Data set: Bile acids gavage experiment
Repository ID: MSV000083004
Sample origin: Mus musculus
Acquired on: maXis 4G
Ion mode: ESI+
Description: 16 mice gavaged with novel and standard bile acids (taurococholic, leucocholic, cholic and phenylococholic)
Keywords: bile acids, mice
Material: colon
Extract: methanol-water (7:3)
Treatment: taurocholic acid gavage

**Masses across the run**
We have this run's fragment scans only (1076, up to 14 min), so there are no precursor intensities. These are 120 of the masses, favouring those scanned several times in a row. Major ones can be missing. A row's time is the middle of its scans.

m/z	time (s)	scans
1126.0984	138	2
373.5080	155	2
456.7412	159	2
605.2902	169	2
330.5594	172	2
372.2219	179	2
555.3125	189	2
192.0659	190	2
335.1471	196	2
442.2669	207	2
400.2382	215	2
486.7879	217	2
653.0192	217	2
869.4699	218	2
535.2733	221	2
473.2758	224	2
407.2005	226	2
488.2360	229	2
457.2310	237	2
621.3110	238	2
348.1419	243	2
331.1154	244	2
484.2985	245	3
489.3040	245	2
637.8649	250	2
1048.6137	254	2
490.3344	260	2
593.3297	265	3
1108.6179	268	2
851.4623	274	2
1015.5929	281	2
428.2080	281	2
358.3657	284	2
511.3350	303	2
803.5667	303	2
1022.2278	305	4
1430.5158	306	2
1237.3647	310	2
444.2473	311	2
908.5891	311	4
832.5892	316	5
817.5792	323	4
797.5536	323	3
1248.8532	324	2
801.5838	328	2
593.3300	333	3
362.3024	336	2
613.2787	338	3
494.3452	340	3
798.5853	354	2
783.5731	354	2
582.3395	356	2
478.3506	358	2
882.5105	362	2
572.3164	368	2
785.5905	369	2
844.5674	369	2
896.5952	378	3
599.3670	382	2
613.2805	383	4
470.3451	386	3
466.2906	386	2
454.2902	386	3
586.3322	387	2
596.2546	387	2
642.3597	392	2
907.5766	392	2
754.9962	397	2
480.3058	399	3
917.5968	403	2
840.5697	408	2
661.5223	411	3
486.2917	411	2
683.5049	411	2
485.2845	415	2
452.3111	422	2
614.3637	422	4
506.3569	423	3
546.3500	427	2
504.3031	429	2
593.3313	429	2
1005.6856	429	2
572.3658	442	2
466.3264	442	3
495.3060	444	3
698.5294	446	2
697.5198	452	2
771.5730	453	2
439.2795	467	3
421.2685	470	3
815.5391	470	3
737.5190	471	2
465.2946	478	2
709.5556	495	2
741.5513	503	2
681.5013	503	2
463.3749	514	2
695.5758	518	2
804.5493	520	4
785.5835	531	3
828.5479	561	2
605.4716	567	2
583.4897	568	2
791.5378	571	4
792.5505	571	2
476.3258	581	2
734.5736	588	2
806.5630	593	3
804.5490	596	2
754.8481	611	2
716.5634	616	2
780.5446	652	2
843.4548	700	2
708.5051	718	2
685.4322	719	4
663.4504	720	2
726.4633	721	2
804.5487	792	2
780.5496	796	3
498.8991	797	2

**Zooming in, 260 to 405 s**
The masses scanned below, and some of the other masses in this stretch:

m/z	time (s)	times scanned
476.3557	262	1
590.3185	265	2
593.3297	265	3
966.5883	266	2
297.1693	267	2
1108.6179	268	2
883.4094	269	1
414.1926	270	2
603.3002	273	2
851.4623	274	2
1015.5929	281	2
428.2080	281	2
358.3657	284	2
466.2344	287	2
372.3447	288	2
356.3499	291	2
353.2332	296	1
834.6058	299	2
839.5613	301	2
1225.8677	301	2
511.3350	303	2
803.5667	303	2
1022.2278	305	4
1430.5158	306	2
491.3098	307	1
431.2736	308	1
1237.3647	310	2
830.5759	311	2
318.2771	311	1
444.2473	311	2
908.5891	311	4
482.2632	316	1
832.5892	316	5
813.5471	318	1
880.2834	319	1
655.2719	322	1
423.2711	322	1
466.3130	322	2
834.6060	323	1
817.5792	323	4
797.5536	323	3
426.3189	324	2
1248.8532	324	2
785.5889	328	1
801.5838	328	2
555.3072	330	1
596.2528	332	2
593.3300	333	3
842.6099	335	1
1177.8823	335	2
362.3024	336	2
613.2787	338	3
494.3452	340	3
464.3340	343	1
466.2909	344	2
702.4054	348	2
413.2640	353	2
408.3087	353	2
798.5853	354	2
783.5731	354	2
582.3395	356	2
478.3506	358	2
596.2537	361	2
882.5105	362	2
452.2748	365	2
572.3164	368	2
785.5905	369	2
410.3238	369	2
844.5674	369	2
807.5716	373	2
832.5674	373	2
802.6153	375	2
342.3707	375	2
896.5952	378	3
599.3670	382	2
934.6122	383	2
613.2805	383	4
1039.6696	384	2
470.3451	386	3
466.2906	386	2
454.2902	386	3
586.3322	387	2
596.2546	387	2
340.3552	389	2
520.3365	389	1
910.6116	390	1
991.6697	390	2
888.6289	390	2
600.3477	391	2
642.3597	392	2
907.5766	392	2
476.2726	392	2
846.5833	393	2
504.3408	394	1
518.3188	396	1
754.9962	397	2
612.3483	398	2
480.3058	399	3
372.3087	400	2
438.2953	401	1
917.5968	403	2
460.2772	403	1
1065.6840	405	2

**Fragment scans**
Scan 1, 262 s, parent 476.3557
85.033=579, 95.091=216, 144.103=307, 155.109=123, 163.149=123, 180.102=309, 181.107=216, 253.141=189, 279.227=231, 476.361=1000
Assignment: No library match. No formula scored well. Fragments with one fitting formula: 163.149 C12H19+.

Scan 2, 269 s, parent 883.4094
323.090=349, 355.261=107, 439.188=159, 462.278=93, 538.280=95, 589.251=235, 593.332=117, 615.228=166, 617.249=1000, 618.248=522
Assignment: Best ion formula, uncertain: C49H55N8O8+. Estimated probability 0.66.
Chance of each structure for C49H54N8O8 [M+H]+:
25% Velpatasvir, COCC1CC(c2ncc(-c3ccc4c(c3)COc3cc5c(ccc6nc(C7CCC(C)N7C(=O)C(NC(=O)OC)C(C)C)[nH]c65)cc3-4)[nH]2)N(C(=O)C(NC(=O)OC)c2ccccc2)C1
75% something else

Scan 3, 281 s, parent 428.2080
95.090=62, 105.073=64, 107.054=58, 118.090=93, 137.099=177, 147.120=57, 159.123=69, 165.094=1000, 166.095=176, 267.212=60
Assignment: The ion is C21H34NO6S+. Estimated probability 0.94.
Peak assignments:
267.212 = C20H27+
165.094 = C7H17O2S+
147.120 = C8H19S+
107.054 = C4H11OS+
105.073 = C5H13S+

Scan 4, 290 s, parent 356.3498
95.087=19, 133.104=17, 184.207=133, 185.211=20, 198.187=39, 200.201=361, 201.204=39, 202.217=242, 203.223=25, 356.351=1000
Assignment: The ion is C22H46NO2+. Estimated probability 0.98.
Peak assignments:
356.351 = precursor
202.217 = C12H28NO+
200.201 = C12H26NO+
198.187 = C12H24NO+
184.207 = C12H26N+

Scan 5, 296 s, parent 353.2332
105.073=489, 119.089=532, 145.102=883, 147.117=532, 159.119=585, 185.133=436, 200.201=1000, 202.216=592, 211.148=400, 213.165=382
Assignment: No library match. No formula scored well. Fragments with one fitting formula: 147.117 C11H15+, 145.102 C11H13+.

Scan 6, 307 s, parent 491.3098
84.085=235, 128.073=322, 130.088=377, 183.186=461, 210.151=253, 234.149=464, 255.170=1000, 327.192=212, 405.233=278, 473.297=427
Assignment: Ion C27H43N2O6+, likely [M+H]+ of C27H42N2O6; structure open. Estimated probability 0.73.
Peak assignments:
405.233 = C26H31NO3+•
327.192 = C16H27N2O5+
255.170 = C13H23N2O3+
234.149 = C14H20NO2+
210.151 = C12H20NO2+
183.186 = C11H23N2+

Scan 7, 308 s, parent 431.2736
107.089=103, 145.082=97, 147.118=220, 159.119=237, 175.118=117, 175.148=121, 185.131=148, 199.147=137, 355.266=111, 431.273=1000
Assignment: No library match. No formula scored well. Fragments with one fitting formula: 147.118 C11H15+.

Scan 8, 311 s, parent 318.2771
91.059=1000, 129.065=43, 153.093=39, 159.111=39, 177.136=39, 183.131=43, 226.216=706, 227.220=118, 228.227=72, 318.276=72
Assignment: The ion is C21H36NO+. A better scan would help confirm this. Much of the strong signal is not assigned to this ion.

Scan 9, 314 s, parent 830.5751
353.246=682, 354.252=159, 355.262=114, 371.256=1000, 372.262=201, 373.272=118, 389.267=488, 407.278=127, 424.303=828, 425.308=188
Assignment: The ion is C48H80NO10+. Another ion of the same compound would help confirm this.

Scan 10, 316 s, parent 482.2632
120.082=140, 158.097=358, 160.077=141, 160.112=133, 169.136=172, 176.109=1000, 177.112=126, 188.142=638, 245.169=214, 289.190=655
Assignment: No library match. No formula scored well. Fragments with one fitting formula: 160.112 C11H14N+, 158.097 C11H12N+.

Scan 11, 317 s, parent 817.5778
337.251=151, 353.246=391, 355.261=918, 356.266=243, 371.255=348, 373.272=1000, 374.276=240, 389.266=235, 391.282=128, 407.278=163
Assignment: The ion is C48H81O10+. A better scan would help confirm this.

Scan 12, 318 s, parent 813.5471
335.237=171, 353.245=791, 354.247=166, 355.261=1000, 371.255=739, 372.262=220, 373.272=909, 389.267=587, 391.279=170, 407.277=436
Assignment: The ion is C48H77O10+. A better scan would help confirm this.

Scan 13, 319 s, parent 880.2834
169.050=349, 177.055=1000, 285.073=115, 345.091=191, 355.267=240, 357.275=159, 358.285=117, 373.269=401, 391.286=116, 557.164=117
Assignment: Tentatively COc1cc(C=CC(=O)OCC2OC(COC(C)=O)(OC3OC(COC(C)=O)C(OC(C)=O)C(O)C3OC(C)=O)C(OC(=O)C=Cc3ccc(O)c(OC)c3)C2O)ccc1O or a related isomer (C40H46O21, [M+NH4]+). Estimated probability 0.61.
Peak assignments:
557.164 = C28H29O12+
391.286 = C24H39O4+
345.091 = C25H13O2+
177.055 = C10H9O3+
169.050 = C8H9O4+
Chance of each structure for C40H46O21 [M+NH4]+:
37% COc1cc(C=CC(=O)OCC2OC(COC(C)=O)(OC3OC(COC(C)=O)C(OC(C)=O)C(O)C3OC(C)=O)C(OC(=O)C=Cc3ccc(O)c(OC)c3)C2O)ccc1O
6% COc1cc(C=CC(=O)OCC2OC(COC(C)=O)(OC3OC(COC(C)=O)C(OC(C)=O)C(OC(C)=O)C3O)C(OC(=O)C=Cc3ccc(O)c(OC)c3)C2O)ccc1O
5% COc1cc(C=CC(=O)OCC2OC(COC(C)=O)(OC3OC(COC(C)=O)C(O)C(OC(C)=O)C3OC(C)=O)C(OC(=O)C=Cc3ccc(O)c(OC)c3)C2O)ccc1O
52% something else

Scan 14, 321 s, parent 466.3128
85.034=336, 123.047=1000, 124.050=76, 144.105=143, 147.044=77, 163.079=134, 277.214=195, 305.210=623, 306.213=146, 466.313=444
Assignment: The ion is C26H44NO6+. Much of the strong signal is not assigned to this ion.

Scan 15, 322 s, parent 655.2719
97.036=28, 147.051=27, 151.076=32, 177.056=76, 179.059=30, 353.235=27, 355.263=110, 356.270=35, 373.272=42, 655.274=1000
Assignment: Best ion formula, uncertain: C36H39N4O8+. A better scan would help confirm this. Estimated probability 0.76.
Peak assignments:
655.274 = precursor
177.056 = C10H9O3+
151.076 = C9H11O2+

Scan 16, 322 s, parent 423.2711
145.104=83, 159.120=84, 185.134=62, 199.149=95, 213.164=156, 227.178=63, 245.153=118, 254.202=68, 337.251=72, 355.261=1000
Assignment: Best ion formula, uncertain: C24H39O6+. A better scan would help confirm this.

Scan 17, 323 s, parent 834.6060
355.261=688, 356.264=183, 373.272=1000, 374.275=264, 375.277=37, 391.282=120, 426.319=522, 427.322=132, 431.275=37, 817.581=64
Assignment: The ion is C48H84NO10+. Another ion of the same compound would help confirm this.

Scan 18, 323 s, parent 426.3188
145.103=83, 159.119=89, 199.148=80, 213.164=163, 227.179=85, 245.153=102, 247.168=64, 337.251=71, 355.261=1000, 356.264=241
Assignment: The ion is C24H44NO5+. A better scan would help confirm this.

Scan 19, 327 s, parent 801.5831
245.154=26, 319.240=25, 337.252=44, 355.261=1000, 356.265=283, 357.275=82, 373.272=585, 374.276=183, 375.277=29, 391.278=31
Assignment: Best ion formula, uncertain: C48H81O9+. A better scan would help confirm this.

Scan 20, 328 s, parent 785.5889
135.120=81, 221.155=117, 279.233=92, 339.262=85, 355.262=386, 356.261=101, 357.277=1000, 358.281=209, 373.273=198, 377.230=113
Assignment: The ion is C48H81O8+. A better scan would help confirm this.

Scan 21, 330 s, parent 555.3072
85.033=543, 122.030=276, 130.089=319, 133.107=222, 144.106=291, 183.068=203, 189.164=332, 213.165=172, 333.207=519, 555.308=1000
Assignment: Best ion formula, uncertain: C26H48N2NaO7S+. Another ion of the same compound would help confirm this.

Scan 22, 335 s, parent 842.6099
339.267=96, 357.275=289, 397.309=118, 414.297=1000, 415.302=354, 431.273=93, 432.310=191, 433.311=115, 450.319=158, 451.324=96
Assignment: Best ion formula, uncertain: C50H84NO9+. Another ion of the same compound would help confirm this. Estimated probability 0.67.
Peak assignments:
451.324 = C30H43O3+
450.319 = C33H40N+
433.311 = C30H41O2+
431.273 = C33H35+

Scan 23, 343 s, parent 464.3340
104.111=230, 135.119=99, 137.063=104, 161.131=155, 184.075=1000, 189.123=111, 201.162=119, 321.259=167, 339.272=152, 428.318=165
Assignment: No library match. No formula scored well. Neutral losses: 2 H2O to 428.318.

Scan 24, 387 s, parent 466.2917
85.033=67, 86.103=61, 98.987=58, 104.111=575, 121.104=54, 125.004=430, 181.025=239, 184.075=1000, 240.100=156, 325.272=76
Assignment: The ion is C22H45NO7P+.

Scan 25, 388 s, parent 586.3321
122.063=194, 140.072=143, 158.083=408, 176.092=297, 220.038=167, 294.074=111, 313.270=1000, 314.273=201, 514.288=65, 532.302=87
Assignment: Best ion formula, uncertain: C26H53NO11P+. Much of the strong signal is not assigned to this ion.

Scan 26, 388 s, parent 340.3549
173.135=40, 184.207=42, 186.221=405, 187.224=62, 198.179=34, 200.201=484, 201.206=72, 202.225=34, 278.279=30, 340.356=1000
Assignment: Best ion formula, uncertain: C22H46NO+. A better scan would help confirm this.

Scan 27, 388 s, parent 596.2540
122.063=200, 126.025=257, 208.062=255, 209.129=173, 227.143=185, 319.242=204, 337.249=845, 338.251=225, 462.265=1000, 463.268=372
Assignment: Tentatively 3-Sulfocholyltaurine, CC(CCC(=O)NCCS(=O)(=O)O)C1CCC2C3C(O)CC4CC(OS(=O)(=O)O)CCC4(C)C3CC(O)C12C or a related isomer (C26H45NO10S2, [M+H]+). Estimated probability 0.52. Class: Steroids and steroid derivatives.
Peak assignments:
319.242 = C24H31+
227.143 = C16H19O+
208.062 = C10H10NO4+
122.063 = C4H12NOS+
Chance of each structure for C26H45NO10S2 [M+H]+:
40% 3-Sulfocholyltaurine, CC(CCC(=O)NCCS(=O)(=O)O)C1CCC2C3C(O)CC4CC(OS(=O)(=O)O)CCC4(C)C3CC(O)C12C
13% CC(CCC(=O)NCCS(=O)(=O)O)C1CCC2C3C(OS(=O)(=O)O)CC4CC(O)CCC4(C)C3CC(O)C12C
6% CC(CCC(=O)NCCS(=O)(=O)O)C1CCC2C3C(OS(=O)(=O)O)C(O)C4CC(O)CCC4(C)C3CCC12C
41% something else

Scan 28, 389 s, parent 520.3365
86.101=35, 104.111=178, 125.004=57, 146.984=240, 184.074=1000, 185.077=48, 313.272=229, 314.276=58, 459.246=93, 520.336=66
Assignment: A weak lead: LPC 18:2, C26H50NO7P, [M+H]+. Estimated probability 0.54.
Peak assignments:
520.336 = precursor
184.074 = C5H15NO4P+
146.984 = C4H4O4P+

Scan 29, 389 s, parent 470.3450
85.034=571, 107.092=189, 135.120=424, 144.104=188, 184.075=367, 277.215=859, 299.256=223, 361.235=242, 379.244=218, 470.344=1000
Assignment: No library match. No formula scored well.

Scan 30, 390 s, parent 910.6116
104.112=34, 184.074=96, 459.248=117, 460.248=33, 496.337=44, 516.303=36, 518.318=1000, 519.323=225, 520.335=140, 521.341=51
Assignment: Best ion formula, uncertain: C48H90NNaO11P+. Another ion of the same compound would help confirm this.

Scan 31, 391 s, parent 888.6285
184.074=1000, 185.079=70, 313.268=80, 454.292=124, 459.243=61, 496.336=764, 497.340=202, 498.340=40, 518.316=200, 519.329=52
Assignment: Ion C48H91NO11P+, likely [M+H]+ of C48H90NO11P; structure open.

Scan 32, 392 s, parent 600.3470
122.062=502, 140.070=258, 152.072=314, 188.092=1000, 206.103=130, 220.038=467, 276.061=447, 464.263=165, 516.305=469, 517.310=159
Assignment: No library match. No formula scored well. Fragments with one fitting formula: 152.072 C8H10NO2+.

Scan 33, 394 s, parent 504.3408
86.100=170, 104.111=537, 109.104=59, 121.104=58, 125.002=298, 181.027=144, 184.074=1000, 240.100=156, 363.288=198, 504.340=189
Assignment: A weak lead: LPC O-18:3, C26H50NO6P, [M+H]+. Estimated probability 0.64.
Peak assignments:
504.340 = precursor
240.100 = C8H19NO5P+
184.074 = C5H15NO4P+
181.027 = C5H10O5P+

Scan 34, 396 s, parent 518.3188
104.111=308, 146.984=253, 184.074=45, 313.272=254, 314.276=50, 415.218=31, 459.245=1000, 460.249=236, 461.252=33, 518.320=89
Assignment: The ion is C24H50NNaO7P+. A better scan would help confirm this.

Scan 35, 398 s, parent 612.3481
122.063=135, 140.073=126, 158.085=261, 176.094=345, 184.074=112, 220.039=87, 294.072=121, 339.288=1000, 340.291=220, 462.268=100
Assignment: Best ion formula, uncertain: C28H55NO11P+. Estimated probability 0.71.
Peak assignments:
339.288 = C21H39O3+
184.074 = C5H15NO4P+

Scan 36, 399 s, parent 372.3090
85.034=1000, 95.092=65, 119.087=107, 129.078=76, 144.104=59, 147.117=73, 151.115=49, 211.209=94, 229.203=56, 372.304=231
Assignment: Best ion formula, uncertain: C21H42NO4+. Much of the strong signal is not assigned to this ion.

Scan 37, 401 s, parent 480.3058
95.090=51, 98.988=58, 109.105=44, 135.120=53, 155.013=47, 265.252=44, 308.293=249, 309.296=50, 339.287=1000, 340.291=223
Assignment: The ion is C23H47NO7P+. A better scan would help confirm this.

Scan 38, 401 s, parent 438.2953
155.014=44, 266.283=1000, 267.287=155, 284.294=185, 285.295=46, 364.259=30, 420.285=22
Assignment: The ion is C21H45NO6P+. A better scan would help confirm this.

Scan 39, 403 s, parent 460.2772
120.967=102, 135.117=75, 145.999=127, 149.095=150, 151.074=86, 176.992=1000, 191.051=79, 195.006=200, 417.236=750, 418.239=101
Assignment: A weak lead: LPE O-16:1, C21H44NO6P, [M+Na]+. Estimated probability 0.51.
Peak assignments:
417.236 = C19H39NaO6P+ loss of C2H5N
176.992 = C3H7NaO5P+
151.074 = C7H12NaO2+
149.095 = C8H14NaO+
145.999 = C2H6NNaO3P+
135.117 = C10H15+

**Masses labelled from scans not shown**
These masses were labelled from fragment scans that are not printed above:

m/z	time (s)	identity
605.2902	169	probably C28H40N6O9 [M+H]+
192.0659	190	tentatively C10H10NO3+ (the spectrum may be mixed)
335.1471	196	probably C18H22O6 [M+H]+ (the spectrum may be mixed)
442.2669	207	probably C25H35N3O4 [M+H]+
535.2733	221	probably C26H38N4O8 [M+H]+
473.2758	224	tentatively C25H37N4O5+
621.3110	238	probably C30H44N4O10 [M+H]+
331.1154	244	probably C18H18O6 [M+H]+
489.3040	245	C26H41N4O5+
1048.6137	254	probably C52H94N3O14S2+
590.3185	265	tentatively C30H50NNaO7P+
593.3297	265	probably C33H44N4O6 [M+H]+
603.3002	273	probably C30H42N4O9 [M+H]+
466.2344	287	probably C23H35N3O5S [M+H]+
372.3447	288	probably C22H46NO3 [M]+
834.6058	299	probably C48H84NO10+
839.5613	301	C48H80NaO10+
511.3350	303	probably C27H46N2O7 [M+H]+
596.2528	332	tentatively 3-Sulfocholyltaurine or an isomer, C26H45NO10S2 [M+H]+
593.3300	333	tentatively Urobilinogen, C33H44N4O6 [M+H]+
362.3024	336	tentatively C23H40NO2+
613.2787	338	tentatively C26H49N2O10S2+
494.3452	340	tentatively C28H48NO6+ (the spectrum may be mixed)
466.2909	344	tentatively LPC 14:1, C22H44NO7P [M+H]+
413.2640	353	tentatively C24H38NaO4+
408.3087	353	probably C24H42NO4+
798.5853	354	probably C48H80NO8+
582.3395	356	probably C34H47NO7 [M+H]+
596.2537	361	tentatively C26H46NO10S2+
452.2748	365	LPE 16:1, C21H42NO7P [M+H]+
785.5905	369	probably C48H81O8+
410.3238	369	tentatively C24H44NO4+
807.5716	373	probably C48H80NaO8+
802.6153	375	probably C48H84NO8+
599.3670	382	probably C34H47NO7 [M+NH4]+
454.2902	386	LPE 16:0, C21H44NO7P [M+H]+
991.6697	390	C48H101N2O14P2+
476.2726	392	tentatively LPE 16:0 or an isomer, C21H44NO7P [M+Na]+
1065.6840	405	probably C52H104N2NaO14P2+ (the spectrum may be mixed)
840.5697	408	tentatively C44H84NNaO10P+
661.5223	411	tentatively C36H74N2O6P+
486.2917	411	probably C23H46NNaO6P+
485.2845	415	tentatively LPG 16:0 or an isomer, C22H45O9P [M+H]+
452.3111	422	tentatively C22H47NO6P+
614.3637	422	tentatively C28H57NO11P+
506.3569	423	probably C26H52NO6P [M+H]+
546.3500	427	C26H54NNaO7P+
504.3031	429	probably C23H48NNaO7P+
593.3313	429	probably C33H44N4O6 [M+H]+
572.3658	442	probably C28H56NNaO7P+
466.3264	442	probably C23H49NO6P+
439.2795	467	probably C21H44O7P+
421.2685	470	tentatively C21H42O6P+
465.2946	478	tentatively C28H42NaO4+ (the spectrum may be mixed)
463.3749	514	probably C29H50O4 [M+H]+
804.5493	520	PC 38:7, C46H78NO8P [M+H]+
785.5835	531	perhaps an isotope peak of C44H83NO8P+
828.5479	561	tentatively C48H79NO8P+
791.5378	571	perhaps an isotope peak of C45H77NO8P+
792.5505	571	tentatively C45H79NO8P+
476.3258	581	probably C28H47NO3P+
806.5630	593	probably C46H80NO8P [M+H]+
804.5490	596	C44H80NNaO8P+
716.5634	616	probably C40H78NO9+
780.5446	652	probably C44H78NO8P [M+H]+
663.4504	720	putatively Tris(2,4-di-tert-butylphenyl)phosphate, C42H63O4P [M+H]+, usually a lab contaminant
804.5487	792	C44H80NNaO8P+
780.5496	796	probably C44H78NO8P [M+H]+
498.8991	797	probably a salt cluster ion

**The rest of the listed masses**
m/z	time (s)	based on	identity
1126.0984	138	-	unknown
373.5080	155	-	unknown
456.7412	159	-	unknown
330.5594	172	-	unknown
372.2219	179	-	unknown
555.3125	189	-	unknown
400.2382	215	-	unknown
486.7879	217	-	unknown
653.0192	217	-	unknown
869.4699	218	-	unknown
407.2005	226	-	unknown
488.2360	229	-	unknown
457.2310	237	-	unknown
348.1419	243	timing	probably [M+NH4]+ of the molecule that gives 331.1154 (C18H18O6)
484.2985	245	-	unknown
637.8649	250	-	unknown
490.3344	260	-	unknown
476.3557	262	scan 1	unknown
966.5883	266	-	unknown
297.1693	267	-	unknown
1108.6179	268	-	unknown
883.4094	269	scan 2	tentatively C49H55N8O8+
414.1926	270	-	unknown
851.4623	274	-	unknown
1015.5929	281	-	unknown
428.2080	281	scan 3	C21H34NO6S+
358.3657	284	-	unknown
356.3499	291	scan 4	C22H46NO2+
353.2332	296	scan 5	unknown
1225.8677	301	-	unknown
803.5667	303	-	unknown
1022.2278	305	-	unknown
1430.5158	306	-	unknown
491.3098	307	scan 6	probably C27H42N2O6 [M+H]+
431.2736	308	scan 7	unknown
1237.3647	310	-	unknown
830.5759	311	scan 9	probably C48H80NO10+
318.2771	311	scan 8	probably C21H36NO+ (the spectrum may be mixed)
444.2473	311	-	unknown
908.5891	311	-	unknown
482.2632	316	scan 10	unknown
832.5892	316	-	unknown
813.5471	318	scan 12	probably C48H77O10+
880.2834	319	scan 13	tentatively COc1cc(C=CC(=O)OCC2OC(COC(C)=O)(OC3OC(COC(C)=O)C(OC(C)=O)C(O)C3OC(C)=O)C(OC(=O)C=Cc3ccc(O)c(OC)c3)C2O)ccc1O or an isomer, C40H46O21 [M+NH4]+
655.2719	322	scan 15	tentatively C36H39N4O8+
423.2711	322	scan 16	tentatively C24H39O6+
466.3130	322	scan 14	probably C26H44NO6+ (the spectrum may be mixed)
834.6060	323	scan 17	probably C48H84NO10+
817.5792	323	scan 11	probably C48H81O10+
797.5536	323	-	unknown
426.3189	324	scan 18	probably C24H44NO5+
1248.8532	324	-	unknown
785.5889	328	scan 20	probably C48H81O8+
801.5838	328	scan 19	tentatively C48H81O9+
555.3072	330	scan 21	tentatively C26H48N2NaO7S+
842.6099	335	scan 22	tentatively C50H84NO9+
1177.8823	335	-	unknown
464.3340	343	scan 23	unknown
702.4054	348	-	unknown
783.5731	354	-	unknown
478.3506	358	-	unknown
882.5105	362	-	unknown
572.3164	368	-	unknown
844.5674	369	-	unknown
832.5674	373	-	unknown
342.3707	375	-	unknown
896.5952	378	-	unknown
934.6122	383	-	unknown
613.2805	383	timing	probably [M+NH4]+ of the molecule that gives 596.2546 (tentatively 3-Sulfocholyltaurine or an isomer)
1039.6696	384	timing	probably [2M+H]+ of the molecule that gives 520.3365 (tentatively LPC 18:2)
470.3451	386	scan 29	unknown
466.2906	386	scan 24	probably C22H45NO7P+
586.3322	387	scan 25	tentatively C26H53NO11P+ (the spectrum may be mixed)
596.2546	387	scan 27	tentatively 3-Sulfocholyltaurine or an isomer, C26H45NO10S2 [M+H]+
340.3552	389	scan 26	tentatively C22H46NO+
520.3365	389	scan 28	tentatively LPC 18:2, C26H50NO7P [M+H]+
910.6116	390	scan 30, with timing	probably [M+Na]+ of the molecule that gives 888.6289 (C48H90NO11P)
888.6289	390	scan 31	probably C48H90NO11P [M+H]+
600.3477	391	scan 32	unknown
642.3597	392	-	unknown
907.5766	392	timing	probably [2M+H]+ of the molecule that gives 476.2726 (tentatively LPE 16:0 or an isomer)
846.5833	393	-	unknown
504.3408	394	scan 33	tentatively LPC O-18:3, C26H50NO6P [M+H]+
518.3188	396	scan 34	probably C24H50NNaO7P+
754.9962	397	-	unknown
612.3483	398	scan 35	tentatively C28H55NO11P+
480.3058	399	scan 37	probably C23H47NO7P+
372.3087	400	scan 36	tentatively C21H42NO4+ (the spectrum may be mixed)
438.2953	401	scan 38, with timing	probably [M+H]+ of the molecule that gives 460.2772 (tentatively LPE O-16:1)
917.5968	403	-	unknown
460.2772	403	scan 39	tentatively LPE O-16:1, C21H44NO6P [M+Na]+
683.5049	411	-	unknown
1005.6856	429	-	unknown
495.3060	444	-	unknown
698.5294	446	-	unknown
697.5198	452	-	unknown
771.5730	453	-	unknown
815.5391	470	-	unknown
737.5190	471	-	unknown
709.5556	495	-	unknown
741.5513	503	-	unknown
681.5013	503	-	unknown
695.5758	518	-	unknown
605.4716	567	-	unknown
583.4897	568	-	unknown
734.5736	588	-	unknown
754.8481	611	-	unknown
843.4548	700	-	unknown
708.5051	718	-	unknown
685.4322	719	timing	probably [M+Na]+ of the molecule that gives 663.4504 (putatively Tris(2,4-di-tert-butylphenyl)phosphate), usually a lab contaminant
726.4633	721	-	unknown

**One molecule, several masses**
- At 244 s, 2 masses probably come from one molecule, C18H18O6: 331.1154 [M+H]+ and 348.1419 [M+NH4]+.
- At 387 s, 2 masses probably come from one molecule, tentatively 3-Sulfocholyltaurine or an isomer (C26H45NO10S2): 596.2546 [M+H]+ and 613.2805 [M+NH4]+.
- At 389 s, 2 masses probably come from one molecule, tentatively LPC 18:2 (C26H50NO7P): 520.3365 [M+H]+ and 1039.6696 [2M+H]+.
- At 390 s, 2 masses probably come from one molecule, C48H90NO11P: 888.6289 [M+H]+ and 910.6116 [M+Na]+.
- At 392 s, 2 masses probably come from one molecule, tentatively LPE 16:0 or an isomer (C21H44NO7P): 476.2726 [M+Na]+ and 907.5766 [2M+H]+.
- At 403 s, 2 masses probably come from one molecule, tentatively LPE O-16:1 (C21H44NO6P): 460.2772 [M+Na]+ and 438.2953 [M+H]+.
- At 720 s, 2 masses probably come from one molecule, putatively Tris(2,4-di-tert-butylphenyl)phosphate (C42H63O4P), usually a lab contaminant: 663.4504 [M+H]+ and 685.4322 [M+Na]+.